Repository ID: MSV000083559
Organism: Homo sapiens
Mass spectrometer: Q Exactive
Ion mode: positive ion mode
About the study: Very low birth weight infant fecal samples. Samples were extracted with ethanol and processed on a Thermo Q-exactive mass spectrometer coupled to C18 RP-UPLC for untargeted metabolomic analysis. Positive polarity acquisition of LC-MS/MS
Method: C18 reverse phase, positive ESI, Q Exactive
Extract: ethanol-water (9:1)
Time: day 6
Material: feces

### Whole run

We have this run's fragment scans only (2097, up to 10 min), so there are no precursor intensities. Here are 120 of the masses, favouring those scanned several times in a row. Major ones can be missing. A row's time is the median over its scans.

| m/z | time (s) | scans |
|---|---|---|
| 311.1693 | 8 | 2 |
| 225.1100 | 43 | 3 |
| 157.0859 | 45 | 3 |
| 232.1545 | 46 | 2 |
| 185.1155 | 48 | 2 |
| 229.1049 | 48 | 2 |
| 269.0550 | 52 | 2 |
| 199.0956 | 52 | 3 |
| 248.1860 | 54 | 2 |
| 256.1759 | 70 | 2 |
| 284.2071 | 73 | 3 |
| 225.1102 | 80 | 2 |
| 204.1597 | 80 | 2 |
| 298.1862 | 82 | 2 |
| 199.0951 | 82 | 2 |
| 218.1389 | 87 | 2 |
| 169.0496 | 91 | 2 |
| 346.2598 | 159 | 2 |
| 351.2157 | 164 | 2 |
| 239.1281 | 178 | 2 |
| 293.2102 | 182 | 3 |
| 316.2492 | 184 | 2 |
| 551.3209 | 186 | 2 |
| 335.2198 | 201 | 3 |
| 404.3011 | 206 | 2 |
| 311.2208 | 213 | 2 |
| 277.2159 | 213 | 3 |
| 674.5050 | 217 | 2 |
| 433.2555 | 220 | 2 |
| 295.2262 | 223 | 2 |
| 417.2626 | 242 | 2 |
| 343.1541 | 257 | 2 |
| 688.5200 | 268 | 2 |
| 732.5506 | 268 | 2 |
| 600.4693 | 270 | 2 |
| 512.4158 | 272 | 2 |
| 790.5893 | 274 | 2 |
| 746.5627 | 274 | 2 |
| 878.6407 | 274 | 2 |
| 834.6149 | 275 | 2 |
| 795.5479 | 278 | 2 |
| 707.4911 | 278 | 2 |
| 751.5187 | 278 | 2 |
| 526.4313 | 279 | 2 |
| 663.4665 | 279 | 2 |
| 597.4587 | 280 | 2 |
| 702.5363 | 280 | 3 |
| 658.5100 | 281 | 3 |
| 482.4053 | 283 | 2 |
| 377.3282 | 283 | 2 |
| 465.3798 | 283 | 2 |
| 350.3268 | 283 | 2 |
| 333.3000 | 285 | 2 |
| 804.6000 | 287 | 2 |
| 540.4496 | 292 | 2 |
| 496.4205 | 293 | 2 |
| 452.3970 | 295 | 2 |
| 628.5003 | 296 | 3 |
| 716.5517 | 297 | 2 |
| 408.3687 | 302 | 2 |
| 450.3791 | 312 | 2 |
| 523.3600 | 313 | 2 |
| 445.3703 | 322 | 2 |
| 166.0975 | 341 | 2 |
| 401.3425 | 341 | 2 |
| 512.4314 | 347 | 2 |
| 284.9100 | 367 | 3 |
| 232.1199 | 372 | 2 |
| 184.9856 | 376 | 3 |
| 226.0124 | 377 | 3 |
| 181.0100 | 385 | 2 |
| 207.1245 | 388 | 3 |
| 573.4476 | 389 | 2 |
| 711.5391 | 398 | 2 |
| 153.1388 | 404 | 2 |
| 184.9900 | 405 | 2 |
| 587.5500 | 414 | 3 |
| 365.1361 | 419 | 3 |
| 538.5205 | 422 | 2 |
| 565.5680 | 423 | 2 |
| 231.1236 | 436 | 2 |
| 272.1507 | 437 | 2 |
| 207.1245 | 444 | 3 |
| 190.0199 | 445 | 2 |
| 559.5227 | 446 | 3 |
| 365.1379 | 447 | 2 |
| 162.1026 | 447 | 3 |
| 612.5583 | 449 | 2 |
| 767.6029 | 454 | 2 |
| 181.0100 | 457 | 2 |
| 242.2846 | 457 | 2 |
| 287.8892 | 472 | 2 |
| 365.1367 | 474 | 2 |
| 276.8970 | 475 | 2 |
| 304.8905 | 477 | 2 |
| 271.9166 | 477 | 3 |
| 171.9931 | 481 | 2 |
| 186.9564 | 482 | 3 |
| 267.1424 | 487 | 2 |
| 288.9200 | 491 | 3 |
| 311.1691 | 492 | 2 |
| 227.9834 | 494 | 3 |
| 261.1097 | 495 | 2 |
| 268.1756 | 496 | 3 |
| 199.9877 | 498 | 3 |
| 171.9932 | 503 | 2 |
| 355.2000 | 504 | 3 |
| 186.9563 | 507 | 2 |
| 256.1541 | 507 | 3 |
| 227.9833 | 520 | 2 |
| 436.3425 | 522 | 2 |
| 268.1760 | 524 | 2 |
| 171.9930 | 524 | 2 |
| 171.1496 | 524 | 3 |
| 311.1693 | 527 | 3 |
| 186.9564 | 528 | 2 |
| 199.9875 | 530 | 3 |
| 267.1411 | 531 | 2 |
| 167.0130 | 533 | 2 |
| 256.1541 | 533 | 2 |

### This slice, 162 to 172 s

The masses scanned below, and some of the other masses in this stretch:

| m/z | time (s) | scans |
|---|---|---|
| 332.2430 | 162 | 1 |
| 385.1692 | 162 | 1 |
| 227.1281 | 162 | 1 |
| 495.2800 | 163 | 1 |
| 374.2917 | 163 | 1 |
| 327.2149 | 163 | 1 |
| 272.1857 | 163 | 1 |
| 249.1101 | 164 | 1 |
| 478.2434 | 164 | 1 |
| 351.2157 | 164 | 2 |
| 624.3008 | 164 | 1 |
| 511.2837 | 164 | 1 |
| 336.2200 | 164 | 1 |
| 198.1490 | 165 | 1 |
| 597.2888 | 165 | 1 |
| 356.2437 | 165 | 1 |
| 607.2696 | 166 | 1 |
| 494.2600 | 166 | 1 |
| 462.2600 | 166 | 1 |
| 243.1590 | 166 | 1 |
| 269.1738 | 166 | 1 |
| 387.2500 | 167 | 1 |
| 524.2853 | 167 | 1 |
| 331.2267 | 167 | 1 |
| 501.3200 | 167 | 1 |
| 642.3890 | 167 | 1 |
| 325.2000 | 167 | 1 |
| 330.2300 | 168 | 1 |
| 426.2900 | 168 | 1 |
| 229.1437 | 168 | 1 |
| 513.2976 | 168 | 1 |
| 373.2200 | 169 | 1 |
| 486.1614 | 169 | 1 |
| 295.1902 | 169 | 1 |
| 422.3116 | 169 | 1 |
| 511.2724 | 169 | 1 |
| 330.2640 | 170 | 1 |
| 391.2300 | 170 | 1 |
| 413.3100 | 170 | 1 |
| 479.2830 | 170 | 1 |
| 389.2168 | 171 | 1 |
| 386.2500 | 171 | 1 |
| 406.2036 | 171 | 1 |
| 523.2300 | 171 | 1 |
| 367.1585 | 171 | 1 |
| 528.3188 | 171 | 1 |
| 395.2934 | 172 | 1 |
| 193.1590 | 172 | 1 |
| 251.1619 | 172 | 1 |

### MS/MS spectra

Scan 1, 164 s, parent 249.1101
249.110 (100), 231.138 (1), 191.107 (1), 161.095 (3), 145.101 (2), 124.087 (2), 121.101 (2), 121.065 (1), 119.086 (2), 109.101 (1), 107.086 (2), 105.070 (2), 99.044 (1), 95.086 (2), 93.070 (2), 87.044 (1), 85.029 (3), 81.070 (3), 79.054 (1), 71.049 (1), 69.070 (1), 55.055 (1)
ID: Likely formula C12H18O4 ([M+Na]+, ion C12H18NaO4+). Confidence 0.94.
Assigned peaks:
55.055 = C4H7+
69.070 = C5H9+
71.049 = C4H7O+
79.054 = C6H7+
81.070 = C6H9+
85.029 = C4H5O2+
87.044 = C4H7O2+
93.070 = C7H9+
95.086 = C7H11+
99.044 = C5H7O2+
105.070 = C8H9+
107.086 = C8H11+
109.101 = C8H13+
119.086 = C9H11+
121.065 = C8H9O+
121.101 = C9H13+
145.101 = C11H13+
191.107 = C12H15O2+
249.110 = C12H18NaO4+ (precursor)

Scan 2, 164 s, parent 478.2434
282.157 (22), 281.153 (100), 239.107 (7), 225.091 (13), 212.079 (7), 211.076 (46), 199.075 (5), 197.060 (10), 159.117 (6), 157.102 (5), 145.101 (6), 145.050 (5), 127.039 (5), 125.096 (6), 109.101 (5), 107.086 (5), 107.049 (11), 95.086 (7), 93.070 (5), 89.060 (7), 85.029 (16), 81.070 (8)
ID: Likely formula C25H32O8 ([M+NH4]+, ion C25H36NO8+). Confidence 0.77.
Assigned peaks:
81.070 = C6H9+
85.029 = C4H5O2+
89.060 = C4H9O2+
93.070 = C7H9+
95.086 = C7H11+
107.049 = C7H7O+
107.086 = C8H11+
109.101 = C8H13+
125.096 = C8H13O+
127.039 = C6H7O3+
145.050 = C6H9O4+
145.101 = C11H13+
157.102 = C12H13+
159.117 = C12H15+
197.060 = C13H9O2+
199.075 = C13H11O2+
211.076 = C14H11O2+
225.091 = C15H13O2+
239.107 = C16H15O2+
281.153 = C19H21O2+

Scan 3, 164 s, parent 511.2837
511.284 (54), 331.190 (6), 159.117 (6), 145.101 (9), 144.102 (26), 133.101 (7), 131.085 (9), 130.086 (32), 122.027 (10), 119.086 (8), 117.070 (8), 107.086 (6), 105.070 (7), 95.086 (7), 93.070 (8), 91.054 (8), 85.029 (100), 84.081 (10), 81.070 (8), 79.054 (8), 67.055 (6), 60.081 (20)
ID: Low-mass fragments fit 159.117 C12H15+, 145.101 C11H13+, 131.085 C10H11+, 119.086 C9H11+, 117.070 C9H9+, 107.086 C8H11+, 105.070 C8H9+, 95.086 C7H11+, 93.070 C7H9+, 91.054 C7H7+, 85.029 C4H5O2+, 84.081 C5H10N+, 81.070 C6H9+, 79.054 C6H7+, 67.055 C5H7+, 60.081 C3H10N+. Formula candidates: C26H43N2O6S+ 0.29.

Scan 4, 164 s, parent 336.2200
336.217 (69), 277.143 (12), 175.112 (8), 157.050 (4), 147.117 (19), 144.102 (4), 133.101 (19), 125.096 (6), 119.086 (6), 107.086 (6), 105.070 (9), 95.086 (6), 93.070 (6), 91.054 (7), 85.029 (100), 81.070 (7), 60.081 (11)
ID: Likely formula C19H29NO4 ([M+H]+, ion C19H30NO4+). Confidence 0.73.
Assigned peaks:
60.081 = C3H10N+
81.070 = C6H9+
85.029 = C4H5O2+
91.054 = C7H7+
93.070 = C7H9+
95.086 = C7H11+
105.070 = C8H9+
107.086 = C8H11+
119.086 = C9H11+
125.096 = C8H13O+
144.102 = C7H14NO2+
147.117 = C11H15+
157.050 = C7H9O4+
175.112 = C12H15O+
277.143 = C16H21O4+
336.217 = C19H30NO4+ (precursor)

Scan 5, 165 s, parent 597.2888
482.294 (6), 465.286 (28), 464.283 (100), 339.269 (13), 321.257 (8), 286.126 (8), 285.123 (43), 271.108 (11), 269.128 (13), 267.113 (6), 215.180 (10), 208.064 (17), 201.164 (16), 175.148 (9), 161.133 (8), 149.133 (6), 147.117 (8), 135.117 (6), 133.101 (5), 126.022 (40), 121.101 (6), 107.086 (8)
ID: [M+NH4]+ of C26H45NO9S2; probably Taurochenodeoxycholic acid 3-sulfate, CC(CCC(=O)NCCS(=O)(=O)O)C1CCC2C3C(O)CC4CC(OS(=O)(=O)O)CCC4(C)C3CCC12C or a near isomer. Confidence 0.88. Class: Steroids and steroid derivatives.
Assigned peaks:
107.086 = C8H11+
121.101 = C9H13+
126.022 = C2H8NO3S+
135.117 = C10H15+
147.117 = C11H15+
149.133 = C11H17+
161.133 = C12H17+
175.148 = C13H19+
201.164 = C15H21+
208.064 = C7H14NO4S+
215.180 = C16H23+
267.113 = C16H15N2O2+
269.128 = C16H17N2O2+
271.108 = C15H15N2O3+
285.123 = C16H17N2O3+
339.269 = C24H35O+
464.283 = C22H42NO9+
Possible structures for C26H45NO9S2 [M+NH4]+ (probability):
Taurochenodeoxycholic acid 3-sulfate, CC(CCC(=O)NCCS(=O)(=O)O)C1CCC2C3C(O)CC4CC(OS(=O)(=O)O)CCC4(C)C3CCC12C: 37%
Taurochenodeoxycholic acid 7-sulfate, CC(CCC(=O)NCCS(=O)(=O)O)C1CCC2C3C(OS(=O)(=O)O)CC4CC(O)CCC4(C)C3CCC12C: 12%
taurodeoxycholic acid 3-sulfate, CC(CCC(=O)NCCS(=O)(=O)O)C1CCC2C3CCC4CC(OS(=O)(=O)O)CCC4(C)C3CC(O)C12C: 9%
none of these: 42%

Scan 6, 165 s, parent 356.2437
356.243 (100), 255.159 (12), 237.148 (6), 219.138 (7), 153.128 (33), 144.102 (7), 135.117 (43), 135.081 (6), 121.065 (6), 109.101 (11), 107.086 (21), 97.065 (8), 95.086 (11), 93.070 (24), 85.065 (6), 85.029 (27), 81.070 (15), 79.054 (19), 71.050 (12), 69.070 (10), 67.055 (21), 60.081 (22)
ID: acylcarnitine; CAR 12:2;O; C19H33NO5; [M+H]+.
Assigned peaks:
60.081 = C3H10N+
67.055 = C5H7+
69.070 = C5H9+
71.050 = C4H7O+
79.054 = C6H7+
81.070 = C6H9+
85.029 = C4H5O2+
85.065 = C5H9O+
93.070 = C7H9+
95.086 = C7H11+
97.065 = C6H9O+
107.086 = C8H11+
109.101 = C8H13+
121.065 = C8H9O+
135.081 = C9H11O+
135.117 = C10H15+
144.102 = C7H14NO2+
153.128 = C10H17O+
237.148 = C14H21O3+
255.159 = C14H23O4+
356.243 = C19H34NO5+ (precursor)

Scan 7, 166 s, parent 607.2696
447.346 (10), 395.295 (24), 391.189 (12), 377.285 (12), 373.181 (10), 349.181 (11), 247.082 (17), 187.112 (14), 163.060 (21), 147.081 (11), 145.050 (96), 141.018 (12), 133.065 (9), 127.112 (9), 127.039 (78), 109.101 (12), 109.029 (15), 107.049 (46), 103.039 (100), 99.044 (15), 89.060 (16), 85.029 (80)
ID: Likely formula C31H42O12 ([M+H]+, ion C31H43O12+). Confidence 0.87.
Assigned peaks:
85.029 = C4H5O2+
89.060 = C4H9O2+
99.044 = C5H7O2+
103.039 = C4H7O3+
107.049 = C7H7O+
109.029 = C6H5O2+
109.101 = C8H13+
127.039 = C6H7O3+
127.112 = C8H15O+
133.065 = C9H9O+
141.018 = C6H5O4+
145.050 = C6H9O4+
147.081 = C10H11O+
163.060 = C6H11O5+
187.112 = C13H15O+
247.082 = C10H15O7+
349.181 = C23H25O3+
377.285 = C27H37O+
395.295 = C27H39O2+
Possible structures for C31H42O12 [M+H]+ (probability):
CC(O)(CC(=O)O)CC(=O)OCC1OC(OC(CCCCc2ccc(O)cc2)CCc2ccc(O)cc2)C(O)C(O)C1O (in silico): 13%
none of these: 87%

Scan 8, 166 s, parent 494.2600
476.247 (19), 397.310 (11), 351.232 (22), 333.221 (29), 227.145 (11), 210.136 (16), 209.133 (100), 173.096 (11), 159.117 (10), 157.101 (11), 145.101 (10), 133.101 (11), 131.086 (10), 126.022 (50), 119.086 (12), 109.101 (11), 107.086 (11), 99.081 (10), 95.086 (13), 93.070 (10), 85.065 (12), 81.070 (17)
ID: The ion is C26H40NO6S+. Confidence 0.97. Class: Steroids and steroid derivatives.
Assigned peaks:
81.070 = C6H9+
85.065 = C5H9O+
93.070 = C7H9+
95.086 = C7H11+
99.081 = C6H11O+
107.086 = C8H11+
109.101 = C8H13+
119.086 = C9H11+
126.022 = C2H8NO3S+
131.086 = C10H11+
145.101 = C11H13+
157.101 = C12H13+
159.117 = C12H15+
173.096 = C12H13O+
209.133 = C16H17+
227.145 = C16H19O+
333.221 = C24H29O+
351.232 = C24H31O2+
476.247 = C26H38NO5S+
Possible structures (probability):
CC(CCC(=O)NCCS(=O)(=O)O)C1CCC2C3C(O)CC4=CC(=O)CCC4(C)C3CC(O)C12C as [M+H-H2O]+ (in silico): 12%
CC(CCC(=O)NCCS(=O)(=O)O)C1CCC2C3C=CC4=CC(=O)CCC4(C)C3CC(O)C12C as [M+H]+ (in silico): 9%
none of these: 79%

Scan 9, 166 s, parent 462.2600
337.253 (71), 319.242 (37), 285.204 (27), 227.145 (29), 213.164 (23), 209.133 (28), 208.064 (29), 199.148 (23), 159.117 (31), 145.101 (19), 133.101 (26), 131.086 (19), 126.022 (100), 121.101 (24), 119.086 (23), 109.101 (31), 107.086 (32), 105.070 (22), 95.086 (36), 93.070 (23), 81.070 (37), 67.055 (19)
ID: Low-mass fragments fit 159.117 C12H15+, 145.101 C11H13+, 131.086 C10H11+, 121.101 C9H13+, 119.086 C9H11+, 109.101 C8H13+, 107.086 C8H11+, 105.070 C8H9+, 95.086 C7H11+, 93.070 C7H9+, 81.070 C6H9+, 67.055 C5H7+. Formula candidates: C22H41NO7P+ 0.10.

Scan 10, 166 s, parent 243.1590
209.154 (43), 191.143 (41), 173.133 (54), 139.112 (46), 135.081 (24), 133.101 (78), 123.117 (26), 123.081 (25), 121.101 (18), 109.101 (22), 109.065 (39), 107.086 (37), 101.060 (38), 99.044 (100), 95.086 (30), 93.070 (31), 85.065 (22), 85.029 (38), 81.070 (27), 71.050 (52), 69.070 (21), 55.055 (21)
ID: Likely formula C13H22O4 ([M+H]+, ion C13H23O4+). Confidence 0.89.
Assigned peaks:
55.055 = C4H7+
69.070 = C5H9+
71.050 = C4H7O+
81.070 = C6H9+
85.029 = C4H5O2+
85.065 = C5H9O+
93.070 = C7H9+
95.086 = C7H11+
99.044 = C5H7O2+
101.060 = C5H9O2+
107.086 = C8H11+
109.065 = C7H9O+
109.101 = C8H13+
121.101 = C9H13+
123.081 = C8H11O+
123.117 = C9H15+
139.112 = C9H15O+

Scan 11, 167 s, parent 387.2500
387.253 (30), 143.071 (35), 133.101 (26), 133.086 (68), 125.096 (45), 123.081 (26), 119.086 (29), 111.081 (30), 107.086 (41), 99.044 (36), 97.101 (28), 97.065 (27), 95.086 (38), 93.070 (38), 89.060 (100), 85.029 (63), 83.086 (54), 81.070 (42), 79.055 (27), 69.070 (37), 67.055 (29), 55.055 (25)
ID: Best ion formula, uncertain: C22H36NaO4+. Confidence 0.66.
Assigned peaks:
55.055 = C4H7+
67.055 = C5H7+
69.070 = C5H9+
79.055 = C6H7+
81.070 = C6H9+
83.086 = C6H11+
85.029 = C4H5O2+
93.070 = C7H9+
95.086 = C7H11+
97.065 = C6H9O+
97.101 = C7H13+
99.044 = C5H7O2+
107.086 = C8H11+
111.081 = C7H11O+
119.086 = C9H11+
123.081 = C8H11O+
125.096 = C8H13O+
143.071 = C7H11O3+
387.253 = C22H36NaO4+ (precursor)

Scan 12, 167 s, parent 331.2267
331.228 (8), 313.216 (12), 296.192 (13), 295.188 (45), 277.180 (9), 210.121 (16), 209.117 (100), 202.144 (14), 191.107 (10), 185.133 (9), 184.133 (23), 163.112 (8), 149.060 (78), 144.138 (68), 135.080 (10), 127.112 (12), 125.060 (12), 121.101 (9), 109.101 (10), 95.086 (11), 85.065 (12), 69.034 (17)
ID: Likely formula C21H30O3 ([M+H]+, ion C21H31O3+). Confidence 0.90.
Assigned peaks:
69.034 = C4H5O+
85.065 = C5H9O+
95.086 = C7H11+
109.101 = C8H13+
121.101 = C9H13+
125.060 = C7H9O2+
127.112 = C8H15O+
135.080 = C9H11O+
149.060 = C9H9O2+
163.112 = C11H15O+
185.133 = C14H17+
191.107 = C12H15O2+
209.117 = C12H17O3+
277.180 = C17H25O3+
313.216 = C21H29O2+
331.228 = C21H31O3+ (precursor)

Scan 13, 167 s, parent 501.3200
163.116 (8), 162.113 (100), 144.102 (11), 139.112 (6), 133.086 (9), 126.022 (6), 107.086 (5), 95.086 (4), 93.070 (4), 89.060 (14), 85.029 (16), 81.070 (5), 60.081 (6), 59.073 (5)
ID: Low-mass fragments fit 89.060 C4H9O2+, 85.029 C4H5O2+, 60.081 C3H10N+.

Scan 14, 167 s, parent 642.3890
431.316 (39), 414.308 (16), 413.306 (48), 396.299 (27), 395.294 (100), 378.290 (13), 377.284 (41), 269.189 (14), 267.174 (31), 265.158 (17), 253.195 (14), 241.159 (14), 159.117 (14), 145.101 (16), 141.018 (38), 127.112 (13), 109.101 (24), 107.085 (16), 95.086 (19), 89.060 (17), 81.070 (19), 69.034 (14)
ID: Low-mass fragments fit 159.117 C12H15+, 145.101 C11H13+, 109.101 C8H13+, 107.085 C8H11+, 95.086 C7H11+, 89.060 C4H9O2+, 81.070 C6H9+, 69.034 C4H5O+.

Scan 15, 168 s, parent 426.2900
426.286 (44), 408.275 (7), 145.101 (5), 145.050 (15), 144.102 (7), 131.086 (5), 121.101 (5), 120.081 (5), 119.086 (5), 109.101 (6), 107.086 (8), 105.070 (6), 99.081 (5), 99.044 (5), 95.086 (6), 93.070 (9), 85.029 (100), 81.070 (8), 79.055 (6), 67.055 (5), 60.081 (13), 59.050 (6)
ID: Low-mass fragments fit 145.101 C11H13+, 131.086 C10H11+, 121.101 C9H13+, 120.081 C8H10N+, 119.086 C9H11+, 109.101 C8H13+, 107.086 C8H11+, 105.070 C8H9+, 95.086 C7H11+, 93.070 C7H9+, 85.029 C4H5O2+, 81.070 C6H9+, 79.055 C6H7+, 67.055 C5H7+, 60.081 C3H10N+, 59.050 C3H7O+.

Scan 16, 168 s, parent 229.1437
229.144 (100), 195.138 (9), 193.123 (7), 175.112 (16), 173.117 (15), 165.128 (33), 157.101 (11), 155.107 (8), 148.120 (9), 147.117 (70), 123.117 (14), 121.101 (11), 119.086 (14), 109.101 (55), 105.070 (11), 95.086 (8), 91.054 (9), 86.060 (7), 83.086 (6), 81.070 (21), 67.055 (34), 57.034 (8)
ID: Tentatively the lipid FA 12:2;O2 (C12H20O4, [M+H]+). Confidence 0.68.
Assigned peaks:
57.034 = C3H5O+
67.055 = C5H7+
81.070 = C6H9+
83.086 = C6H11+
91.054 = C7H7+
95.086 = C7H11+
105.070 = C8H9+
109.101 = C8H13+
119.086 = C9H11+
121.101 = C9H13+
123.117 = C9H15+
147.117 = C11H15+
155.107 = C9H15O2+
157.101 = C12H13+
165.128 = C11H17O+
173.117 = C9H17O3+
175.112 = C12H15O+
193.123 = C12H17O2+
229.144 = C12H21O4+ (precursor)

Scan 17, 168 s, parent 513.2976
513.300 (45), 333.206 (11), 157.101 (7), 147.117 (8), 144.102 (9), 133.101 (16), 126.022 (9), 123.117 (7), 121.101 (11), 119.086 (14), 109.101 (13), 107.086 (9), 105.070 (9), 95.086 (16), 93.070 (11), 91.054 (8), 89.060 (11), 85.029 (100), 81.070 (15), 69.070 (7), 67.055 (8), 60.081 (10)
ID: Low-mass fragments fit 157.101 C12H13+, 147.117 C11H15+, 123.117 C9H15+, 121.101 C9H13+, 119.086 C9H11+, 109.101 C8H13+, 107.086 C8H11+, 105.070 C8H9+, 95.086 C7H11+, 93.070 C7H9+, 91.054 C7H7+, 89.060 C4H9O2+, 85.029 C4H5O2+, 81.070 C6H9+, 69.070 C5H9+, 67.055 C5H7+, 60.081 C3H10N+.

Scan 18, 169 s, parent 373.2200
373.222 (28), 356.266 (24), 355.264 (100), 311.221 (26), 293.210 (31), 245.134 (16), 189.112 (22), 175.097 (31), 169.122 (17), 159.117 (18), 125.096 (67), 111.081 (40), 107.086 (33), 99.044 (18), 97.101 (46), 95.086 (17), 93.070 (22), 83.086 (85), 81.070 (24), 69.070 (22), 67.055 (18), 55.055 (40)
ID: Best ion formula, uncertain: C19H33O7+. Confidence 0.88.
Assigned peaks:
55.055 = C4H7+
67.055 = C5H7+
69.070 = C5H9+
81.070 = C6H9+
83.086 = C6H11+
93.070 = C7H9+
95.086 = C7H11+
97.101 = C7H13+
99.044 = C5H7O2+
107.086 = C8H11+
111.081 = C7H11O+
125.096 = C8H13O+
159.117 = C12H15+
169.122 = C10H17O2+
175.097 = C8H15O4+
189.112 = C9H17O4+
293.210 = C18H29O3+
311.221 = C18H31O4+
373.222 = C19H33O7+ (precursor)

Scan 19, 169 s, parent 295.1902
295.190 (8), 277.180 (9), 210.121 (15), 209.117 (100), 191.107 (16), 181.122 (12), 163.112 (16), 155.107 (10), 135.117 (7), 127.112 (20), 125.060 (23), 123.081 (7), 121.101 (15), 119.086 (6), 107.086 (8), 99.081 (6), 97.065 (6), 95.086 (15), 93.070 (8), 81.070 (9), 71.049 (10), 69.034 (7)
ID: Likely formula C17H26O4 ([M+H]+, ion C17H27O4+). Confidence 0.87.
Assigned peaks:
69.034 = C4H5O+
71.049 = C4H7O+
81.070 = C6H9+
93.070 = C7H9+
95.086 = C7H11+
97.065 = C6H9O+
99.081 = C6H11O+
107.086 = C8H11+
119.086 = C9H11+
121.101 = C9H13+
123.081 = C8H11O+
125.060 = C7H9O2+
127.112 = C8H15O+
135.117 = C10H15+
155.107 = C9H15O2+
163.112 = C11H15O+
181.122 = C11H17O2+
191.107 = C12H15O2+
209.117 = C12H17O3+
277.180 = C17H25O3+
295.190 = C17H27O4+ (precursor)

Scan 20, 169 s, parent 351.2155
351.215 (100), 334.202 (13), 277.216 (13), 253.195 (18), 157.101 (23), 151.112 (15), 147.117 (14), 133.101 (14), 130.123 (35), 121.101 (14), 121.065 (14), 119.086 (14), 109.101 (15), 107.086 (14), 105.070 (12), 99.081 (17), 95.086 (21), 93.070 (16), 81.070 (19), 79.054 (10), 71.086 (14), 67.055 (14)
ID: Best ion formula, uncertain: C20H31O5+. A better scan would help confirm this. Confidence 0.82.
Assigned peaks:
67.055 = C5H7+
71.086 = C5H11+
79.054 = C6H7+
81.070 = C6H9+
93.070 = C7H9+
95.086 = C7H11+
99.081 = C6H11O+
105.070 = C8H9+
107.086 = C8H11+
109.101 = C8H13+
119.086 = C9H11+
121.065 = C8H9O+
121.101 = C9H13+
147.117 = C11H15+
151.112 = C10H15O+
157.101 = C12H13+
253.195 = C19H25+
277.216 = C18H29O2+
351.215 = C20H31O5+ (precursor)

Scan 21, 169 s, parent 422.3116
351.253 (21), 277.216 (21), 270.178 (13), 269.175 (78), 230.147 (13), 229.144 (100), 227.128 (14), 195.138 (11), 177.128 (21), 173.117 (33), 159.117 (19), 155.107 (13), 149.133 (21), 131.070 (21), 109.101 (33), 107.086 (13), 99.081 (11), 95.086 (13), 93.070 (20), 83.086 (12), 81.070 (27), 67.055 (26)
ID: Likely the lipid MG 18:1;O3 (C21H40O7, [M+NH4]+). Confidence 0.73.
Assigned peaks:
67.055 = C5H7+
81.070 = C6H9+
83.086 = C6H11+
93.070 = C7H9+
95.086 = C7H11+
99.081 = C6H11O+
107.086 = C8H11+
109.101 = C8H13+
131.070 = C6H11O3+
149.133 = C11H17+
155.107 = C9H15O2+
159.117 = C12H15+
173.117 = C9H17O3+
177.128 = C12H17O+
195.138 = C12H19O2+
227.128 = C12H19O4+
229.144 = C12H21O4+
277.216 = C18H29O2+
351.253 = C21H35O4+

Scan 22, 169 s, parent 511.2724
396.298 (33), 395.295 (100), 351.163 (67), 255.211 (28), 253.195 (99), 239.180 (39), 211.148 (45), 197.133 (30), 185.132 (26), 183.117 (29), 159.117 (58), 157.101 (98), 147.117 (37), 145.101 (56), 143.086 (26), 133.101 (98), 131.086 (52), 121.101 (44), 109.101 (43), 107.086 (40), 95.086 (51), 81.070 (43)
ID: Likely formula C27H42O7S ([M+H]+, ion C27H43O7S+). Confidence 0.75. Class: Steroids and steroid derivatives.
Assigned peaks:
81.070 = C6H9+
95.086 = C7H11+
107.086 = C8H11+
109.101 = C8H13+
121.101 = C9H13+
131.086 = C10H11+
143.086 = C11H11+
145.101 = C11H13+
147.117 = C11H15+
157.101 = C12H13+
159.117 = C12H15+
183.117 = C14H15+
185.132 = C14H17+
197.133 = C15H17+
211.148 = C16H19+
239.180 = C18H23+
253.195 = C19H25+
255.211 = C19H27+
351.163 = C19H27O4S+

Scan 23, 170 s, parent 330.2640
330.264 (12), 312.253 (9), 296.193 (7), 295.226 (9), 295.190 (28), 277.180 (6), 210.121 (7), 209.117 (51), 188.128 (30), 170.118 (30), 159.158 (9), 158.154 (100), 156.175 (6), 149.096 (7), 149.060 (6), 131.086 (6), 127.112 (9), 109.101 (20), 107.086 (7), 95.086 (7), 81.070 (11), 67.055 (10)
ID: Likely formula C18H35NO4 ([M+H]+, ion C18H36NO4+). Confidence 0.74.
Assigned peaks:
67.055 = C5H7+
81.070 = C6H9+
95.086 = C7H11+
107.086 = C8H11+
109.101 = C8H13+
127.112 = C8H15O+
131.086 = C10H11+
149.060 = C9H9O2+
149.096 = C10H13O+
156.175 = C10H22N+
158.154 = C9H20NO+
170.118 = C9H16NO2+
188.128 = C9H18NO3+
295.226 = C18H31O3+
312.253 = C18H34NO3+
330.264 = C18H36NO4+ (precursor)

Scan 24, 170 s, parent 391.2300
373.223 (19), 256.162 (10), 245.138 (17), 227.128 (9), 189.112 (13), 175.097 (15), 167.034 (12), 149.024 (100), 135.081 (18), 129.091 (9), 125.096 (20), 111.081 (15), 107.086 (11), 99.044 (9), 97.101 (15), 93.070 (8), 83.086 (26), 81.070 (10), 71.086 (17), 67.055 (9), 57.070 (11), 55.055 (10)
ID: Best ion formula, uncertain: C19H35O8+.
Assigned peaks:
55.055 = C4H7+
57.070 = C4H9+
67.055 = C5H7+
71.086 = C5H11+
81.070 = C6H9+
83.086 = C6H11+
93.070 = C7H9+
97.101 = C7H13+
99.044 = C5H7O2+
107.086 = C8H11+
111.081 = C7H11O+
125.096 = C8H13O+
129.091 = C7H13O2+
135.081 = C9H11O+
149.024 = C8H5O3+
167.034 = C8H7O4+
175.097 = C8H15O4+
189.112 = C9H17O4+
227.128 = C12H19O4+
245.138 = C12H21O5+
373.223 = C19H33O7+

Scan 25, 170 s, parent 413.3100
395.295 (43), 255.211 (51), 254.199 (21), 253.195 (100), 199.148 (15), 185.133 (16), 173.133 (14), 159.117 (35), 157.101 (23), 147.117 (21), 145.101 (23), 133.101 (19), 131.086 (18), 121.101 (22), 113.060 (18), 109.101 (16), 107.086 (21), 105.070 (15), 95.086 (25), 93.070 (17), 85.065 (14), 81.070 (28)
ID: Low-mass fragments fit 173.133 C13H17+, 159.117 C12H15+, 157.101 C12H13+, 147.117 C11H15+, 145.101 C11H13+, 131.086 C10H11+, 121.101 C9H13+, 109.101 C8H13+, 107.086 C8H11+, 105.070 C8H9+, 95.086 C7H11+, 93.070 C7H9+, 81.070 C6H9+.

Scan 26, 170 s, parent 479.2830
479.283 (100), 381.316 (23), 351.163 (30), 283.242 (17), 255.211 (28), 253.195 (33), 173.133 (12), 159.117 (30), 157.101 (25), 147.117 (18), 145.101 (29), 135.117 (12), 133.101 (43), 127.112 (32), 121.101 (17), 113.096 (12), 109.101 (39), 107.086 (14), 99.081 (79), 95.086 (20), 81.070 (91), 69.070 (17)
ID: Best ion formula, uncertain: C27H43O5S+. Confidence 0.56.
Assigned peaks:
69.070 = C5H9+
81.070 = C6H9+
95.086 = C7H11+
99.081 = C6H11O+
107.086 = C8H11+
109.101 = C8H13+
113.096 = C7H13O+
121.101 = C9H13+
127.112 = C8H15O+
135.117 = C10H15+
145.101 = C11H13+
147.117 = C11H15+
157.101 = C12H13+
159.117 = C12H15+
173.133 = C13H17+
253.195 = C19H25+
255.211 = C19H27+
283.242 = C21H31+
351.163 = C19H27O4S+
381.316 = C27H41O+
479.283 = C27H43O5S+ (precursor)

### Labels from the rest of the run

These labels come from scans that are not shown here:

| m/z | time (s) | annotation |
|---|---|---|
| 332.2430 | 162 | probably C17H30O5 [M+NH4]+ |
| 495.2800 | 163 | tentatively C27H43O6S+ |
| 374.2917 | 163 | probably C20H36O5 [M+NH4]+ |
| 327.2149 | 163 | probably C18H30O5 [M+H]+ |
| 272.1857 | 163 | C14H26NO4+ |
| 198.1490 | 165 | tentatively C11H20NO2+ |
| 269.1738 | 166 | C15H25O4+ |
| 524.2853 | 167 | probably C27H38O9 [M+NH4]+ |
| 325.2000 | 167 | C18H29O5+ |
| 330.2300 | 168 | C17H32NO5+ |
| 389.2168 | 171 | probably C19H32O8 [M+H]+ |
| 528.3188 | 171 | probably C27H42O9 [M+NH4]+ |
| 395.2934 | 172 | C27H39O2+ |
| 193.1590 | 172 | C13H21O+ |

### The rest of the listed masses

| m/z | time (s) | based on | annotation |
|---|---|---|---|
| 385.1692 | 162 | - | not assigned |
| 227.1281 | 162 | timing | probably [M+H]+ of the molecule that gives 249.1101 (C12H18O4) |
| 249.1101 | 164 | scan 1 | probably C12H18O4 [M+Na]+ |
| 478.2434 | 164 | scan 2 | probably C25H32O8 [M+NH4]+ |
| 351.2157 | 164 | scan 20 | tentatively C20H31O5+ |
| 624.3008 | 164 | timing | probably [M+NH4]+ of the molecule that gives 607.2696 (C31H42O12) |
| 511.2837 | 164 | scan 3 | not assigned |
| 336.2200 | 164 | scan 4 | probably C19H29NO4 [M+H]+ |
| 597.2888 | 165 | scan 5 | likely Taurochenodeoxycholic acid 3-sulfate or an isomer, C26H45NO9S2 [M+NH4]+ |
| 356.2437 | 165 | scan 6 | CAR 12:2;O, C19H33NO5 [M+H]+ |
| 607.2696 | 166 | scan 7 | probably C31H42O12 [M+H]+ |
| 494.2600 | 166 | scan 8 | C26H40NO6S+ |
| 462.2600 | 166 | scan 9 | not assigned |
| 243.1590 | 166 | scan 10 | probably C13H22O4 [M+H]+ |
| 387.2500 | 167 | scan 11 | tentatively C22H36NaO4+ |
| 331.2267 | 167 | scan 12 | probably C21H30O3 [M+H]+ |
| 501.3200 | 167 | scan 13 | not assigned |
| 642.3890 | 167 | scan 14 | not assigned |
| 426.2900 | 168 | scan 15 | not assigned |
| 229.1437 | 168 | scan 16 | tentatively FA 12:2;O2, C12H20O4 [M+H]+ |
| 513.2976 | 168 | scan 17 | not assigned |
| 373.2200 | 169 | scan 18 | tentatively C19H33O7+ |
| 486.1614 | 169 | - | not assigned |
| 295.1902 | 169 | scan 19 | probably C17H26O4 [M+H]+ |
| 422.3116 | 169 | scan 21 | likely MG 18:1;O3, C21H40O7 [M+NH4]+ |
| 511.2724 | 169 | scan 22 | probably C27H42O7S [M+H]+ |
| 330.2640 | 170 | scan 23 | probably C18H35NO4 [M+H]+ |
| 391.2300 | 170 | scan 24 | tentatively C19H35O8+ |
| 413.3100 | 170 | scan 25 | not assigned |
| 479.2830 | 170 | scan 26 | tentatively C27H43O5S+ |
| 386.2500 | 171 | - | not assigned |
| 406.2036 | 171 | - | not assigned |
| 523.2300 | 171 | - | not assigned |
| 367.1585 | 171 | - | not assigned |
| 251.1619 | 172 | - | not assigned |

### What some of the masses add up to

- At 164 s, 2 masses probably come from one molecule, C12H18O4: 249.1101 [M+Na]+ and 227.1281 [M+H]+.
- At 166 s, 2 masses probably come from one molecule, C31H42O12: 607.2696 [M+H]+ and 624.3008 [M+NH4]+.